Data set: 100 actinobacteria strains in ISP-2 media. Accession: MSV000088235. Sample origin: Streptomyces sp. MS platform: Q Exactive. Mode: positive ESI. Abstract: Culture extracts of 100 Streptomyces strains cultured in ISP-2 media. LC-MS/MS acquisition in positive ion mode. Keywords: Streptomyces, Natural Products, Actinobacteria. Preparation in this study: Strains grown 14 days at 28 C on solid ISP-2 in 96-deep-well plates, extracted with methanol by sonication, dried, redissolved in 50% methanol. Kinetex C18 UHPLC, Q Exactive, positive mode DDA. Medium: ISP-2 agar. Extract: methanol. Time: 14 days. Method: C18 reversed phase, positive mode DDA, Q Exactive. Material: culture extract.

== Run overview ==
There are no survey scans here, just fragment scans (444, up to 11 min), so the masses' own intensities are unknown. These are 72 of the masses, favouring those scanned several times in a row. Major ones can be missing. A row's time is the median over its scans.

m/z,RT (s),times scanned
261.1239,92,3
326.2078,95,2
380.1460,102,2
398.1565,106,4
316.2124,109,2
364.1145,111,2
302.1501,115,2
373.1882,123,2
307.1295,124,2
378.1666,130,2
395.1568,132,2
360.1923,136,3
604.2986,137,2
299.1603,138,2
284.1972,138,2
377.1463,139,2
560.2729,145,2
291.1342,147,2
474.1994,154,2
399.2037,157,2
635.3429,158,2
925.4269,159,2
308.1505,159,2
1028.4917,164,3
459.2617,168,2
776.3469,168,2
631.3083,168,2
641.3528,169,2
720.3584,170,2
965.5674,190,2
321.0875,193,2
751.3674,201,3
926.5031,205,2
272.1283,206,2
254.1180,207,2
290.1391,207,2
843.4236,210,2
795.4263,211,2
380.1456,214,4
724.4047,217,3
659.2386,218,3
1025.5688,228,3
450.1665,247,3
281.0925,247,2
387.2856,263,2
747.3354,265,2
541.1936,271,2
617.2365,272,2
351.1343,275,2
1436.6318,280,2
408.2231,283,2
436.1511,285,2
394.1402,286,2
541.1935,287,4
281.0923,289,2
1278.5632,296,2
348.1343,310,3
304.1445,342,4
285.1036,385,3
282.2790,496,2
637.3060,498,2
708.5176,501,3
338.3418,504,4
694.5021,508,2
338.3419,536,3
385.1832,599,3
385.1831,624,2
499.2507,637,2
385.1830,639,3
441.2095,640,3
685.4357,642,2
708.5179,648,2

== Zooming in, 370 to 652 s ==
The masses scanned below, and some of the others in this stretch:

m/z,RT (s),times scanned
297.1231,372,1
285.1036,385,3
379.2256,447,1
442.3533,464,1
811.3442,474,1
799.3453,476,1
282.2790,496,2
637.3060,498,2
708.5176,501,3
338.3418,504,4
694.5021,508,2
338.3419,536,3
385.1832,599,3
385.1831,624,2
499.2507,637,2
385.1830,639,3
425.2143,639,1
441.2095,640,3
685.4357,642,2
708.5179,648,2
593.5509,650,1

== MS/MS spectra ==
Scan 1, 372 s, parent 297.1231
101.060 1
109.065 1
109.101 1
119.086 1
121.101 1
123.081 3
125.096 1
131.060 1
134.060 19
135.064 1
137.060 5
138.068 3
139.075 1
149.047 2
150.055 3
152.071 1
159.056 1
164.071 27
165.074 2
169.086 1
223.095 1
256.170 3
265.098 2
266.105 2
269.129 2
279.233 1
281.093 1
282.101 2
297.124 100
Ion C17H17N2O3+, likely [M+H]+ of C17H16N2O3; structure open. (p = 0.84).
Possible structures for C17H16N2O3 [M+H]+ (probability):
  3-[(2,4-dimethoxyphenyl)iminomethyl]-1H-indol-2-ol, COc1ccc(N=Cc2c(O)[nH]c3ccccc23)c(OC)c1 14%
  3-[(3,5-dimethoxyphenyl)iminomethyl]-1H-indol-2-ol, COc1cc(N=Cc2c(O)[nH]c3ccccc23)cc(OC)c1 5%
  3-[(3,4-dimethoxyphenyl)iminomethyl]-1H-indol-2-ol, COc1ccc(N=Cc2c(O)[nH]c3ccccc23)cc1OC 4%
  3-[(2,5-dimethoxyphenyl)iminomethyl]-1H-indol-2-ol, COc1ccc(OC)c(N=Cc2c(O)[nH]c3ccccc23)c1 3%
  other 74%
Peaks:
  297.124: C17H17N2O3+ precursor
  269.129: C16H17N2O2+ (CO lost)
  265.098: C16H13N2O2+ (CH4O lost)
  164.071: C9H10NO2+ (C8H7NO lost)
  159.056: C9H7N2O+ (C8H10O2 lost)
  150.055: C8H8NO2+ (C9H9NO lost)
  137.060: C8H9O2+ (C9H8N2O lost)
  134.060: C8H8NO+ (C9H9NO2 lost)
  123.081: C8H11O+ (C9H6N2O2 lost)
  121.101: C9H13+ (C8H4N2O3 lost)

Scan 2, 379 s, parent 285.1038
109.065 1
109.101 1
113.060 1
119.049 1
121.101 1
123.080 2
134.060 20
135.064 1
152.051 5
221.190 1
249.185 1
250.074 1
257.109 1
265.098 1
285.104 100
Tentative composition C16H14FN2O2+. (p = 0.61).
Peaks:
  285.104: C16H14FN2O2+ precursor
  265.098: C16H13N2O2+ (HF lost)
  257.109: C15H14FN2O+ (CO lost)
  152.051: C8H7FNO+ (C8H7NO lost)
  123.080: C8H11O+ (C8H3FN2O lost)

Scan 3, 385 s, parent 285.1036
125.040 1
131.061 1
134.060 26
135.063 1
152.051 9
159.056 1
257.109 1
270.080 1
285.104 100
Tentative composition C16H14FN2O2+. (p = 0.61).
Peaks:
  285.104: C16H14FN2O2+ precursor
  152.051: C8H7FNO+ (C8H7NO lost)

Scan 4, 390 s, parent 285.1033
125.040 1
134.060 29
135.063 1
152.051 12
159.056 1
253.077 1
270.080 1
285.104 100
Tentative composition C16H14FN2O2+. (p = 0.61).
Peaks:
  285.104: C16H14FN2O2+ precursor
  152.051: C8H7FNO+ (C8H7NO lost)
  134.060: C8H8NO+ (C8H6FNO lost)
  125.040: C7H6FO+ (C9H8N2O lost)

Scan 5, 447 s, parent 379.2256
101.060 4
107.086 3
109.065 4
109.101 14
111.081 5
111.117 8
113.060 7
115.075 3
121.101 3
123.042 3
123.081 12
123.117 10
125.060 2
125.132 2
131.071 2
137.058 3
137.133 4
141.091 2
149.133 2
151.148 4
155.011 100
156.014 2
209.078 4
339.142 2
Low-mass fragments fit 123.117 C9H15+, 123.081 C8H11O+, 113.060 C6H9O2+, 111.117 C8H15+, 109.101 C8H13+. No formula scored well. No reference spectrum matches.

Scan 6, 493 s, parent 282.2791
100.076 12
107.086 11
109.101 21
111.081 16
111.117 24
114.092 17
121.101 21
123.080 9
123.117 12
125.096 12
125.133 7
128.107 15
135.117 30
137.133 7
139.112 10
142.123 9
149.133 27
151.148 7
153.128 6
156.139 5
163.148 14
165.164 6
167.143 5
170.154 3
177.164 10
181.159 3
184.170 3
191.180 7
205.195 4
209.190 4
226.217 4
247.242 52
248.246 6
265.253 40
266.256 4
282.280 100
A weak lead: FA 18:1 amide, C18H35NO, [M+H]+. (p = 0.52).
Peaks:
  282.280: C18H36NO+ precursor
  265.253: C18H33O+ (NH3 lost)
  247.242: C18H31+ (H2O + NH3 lost)
  226.217: C14H28NO+ (C4H8 lost)
  209.190: C14H25O+ (C4H11N lost)
  205.195: C15H25+
  184.170: C11H22NO+ (C7H14 lost)
  181.159: C12H21O+ (C6H15N lost)
  170.154: C10H20NO+ (C8H16 lost)
  167.143: C11H19O+ (C7H17N lost)
  165.164: C12H21+ (C6H15NO lost)
  156.139: C9H18NO+ (C9H18 lost)
  153.128: C10H17O+ (C8H19N lost)
  151.148: C11H19+ (C7H17NO lost)
  149.133: C11H17+
  142.123: C8H16NO+ (C10H20 lost)
  139.112: C9H15O+ (C9H21N lost)
  137.133: C10H17+ (C8H19NO lost)
  135.117: C10H15+
  128.107: C7H14NO+ (C11H22 lost)
  125.133: C9H17+ (C9H19NO lost)
  125.096: C8H13O+ (C10H23N lost)
  123.117: C9H15+ (C9H21NO lost)
  123.080: C8H11O+
  121.101: C9H13+
  114.092: C6H12NO+ (C12H24 lost)
  111.117: C8H15+ (C10H21NO lost)
  111.081: C7H11O+ (C11H25N lost)
  109.101: C8H13+ (C10H23NO lost)
  107.086: C8H11+
  100.076: C5H10NO+ (C13H26 lost)

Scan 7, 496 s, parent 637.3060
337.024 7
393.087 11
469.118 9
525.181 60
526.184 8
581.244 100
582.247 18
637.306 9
Tentative composition C33H51O8P2+. (p = 0.58).
Possible structures for C33H50O8P2 [M+H]+ (probability):
  CC(C)(C)c1ccc(OP2(=O)OCC3(CO2)COP(=O)(Oc2ccc(C(C)(C)C)cc2C(C)(C)C)OC3)c(C(C)(C)C)c1 47%
  other 53%
Peaks:
  637.306: C33H51O8P2+ precursor
  581.244: C29H43O8P2+ (C4H8 lost)
  525.181: C25H35O8P2+ (C8H16 lost)
  469.118: C21H27O8P2+ (C12H24 lost)
  393.087: C15H23O8P2+

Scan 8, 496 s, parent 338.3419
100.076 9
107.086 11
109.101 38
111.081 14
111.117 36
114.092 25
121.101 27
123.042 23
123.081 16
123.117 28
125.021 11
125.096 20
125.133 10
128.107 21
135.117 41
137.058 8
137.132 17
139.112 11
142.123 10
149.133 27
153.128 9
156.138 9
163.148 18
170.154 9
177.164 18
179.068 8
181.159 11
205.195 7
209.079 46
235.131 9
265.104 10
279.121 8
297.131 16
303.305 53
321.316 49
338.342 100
A weak lead: FA 22:1 amide, C22H43NO, [M+H]+. (p = 0.58).
Peaks:
  338.342: C22H44NO+ precursor
  321.316: C22H41O+ (NH3 lost)
  303.305: C22H39+ (H2O + NH3 lost)
  181.159: C12H21O+ (C10H23N lost)
  177.164: C13H21+
  170.154: C10H20NO+ (C12H24 lost)
  163.148: C12H19+
  156.138: C9H18NO+ (C13H26 lost)
  153.128: C10H17O+ (C12H27N lost)
  149.133: C11H17+
  142.123: C8H16NO+ (C14H28 lost)
  139.112: C9H15O+ (C13H29N lost)
  137.132: C10H17+
  135.117: C10H15+
  128.107: C7H14NO+
  125.133: C9H17+
  125.096: C8H13O+
  123.117: C9H15+
  123.081: C8H11O+
  121.101: C9H13+
  114.092: C6H12NO+
  111.117: C8H15+
  111.081: C7H11O+
  109.101: C8H13+
  107.086: C8H11+
  100.076: C5H10NO+

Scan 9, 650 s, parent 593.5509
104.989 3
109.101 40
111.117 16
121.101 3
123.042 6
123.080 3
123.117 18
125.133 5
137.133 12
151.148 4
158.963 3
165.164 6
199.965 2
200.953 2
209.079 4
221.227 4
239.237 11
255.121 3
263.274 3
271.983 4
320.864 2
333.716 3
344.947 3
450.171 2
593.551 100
Ion formula C38H73O4+; adduct and structure open. (p = 0.99).
Peaks:
  593.551: C38H73O4+ precursor
  263.274: C19H35+
  239.237: C16H31O+
  221.227: C16H29+
  165.164: C12H21+
  151.148: C11H19+
  137.133: C10H17+
  125.133: C9H17+
  123.117: C9H15+
  123.080: C8H11O+
  121.101: C9H13+
  111.117: C8H15+
  109.101: C8H13+

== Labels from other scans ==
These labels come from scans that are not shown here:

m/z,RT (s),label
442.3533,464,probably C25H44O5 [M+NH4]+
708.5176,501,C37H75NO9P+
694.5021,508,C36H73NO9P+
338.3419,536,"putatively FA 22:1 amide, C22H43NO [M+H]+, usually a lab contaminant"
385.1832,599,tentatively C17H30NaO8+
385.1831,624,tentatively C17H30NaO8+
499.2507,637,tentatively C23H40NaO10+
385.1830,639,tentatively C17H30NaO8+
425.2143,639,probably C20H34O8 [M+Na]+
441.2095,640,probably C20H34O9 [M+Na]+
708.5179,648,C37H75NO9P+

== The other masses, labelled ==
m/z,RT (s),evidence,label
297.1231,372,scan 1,probably C17H16N2O3 [M+H]+
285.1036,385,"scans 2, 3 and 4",tentatively C16H14FN2O2+
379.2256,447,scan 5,not assigned
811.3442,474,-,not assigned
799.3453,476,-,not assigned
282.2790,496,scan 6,"tentatively FA 18:1 amide, C18H35NO [M+H]+, usually a lab contaminant"
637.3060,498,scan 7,tentatively C33H51O8P2+
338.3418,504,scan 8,"tentatively FA 22:1 amide, C22H43NO [M+H]+, usually a lab contaminant"
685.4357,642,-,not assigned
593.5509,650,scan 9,C38H73O4+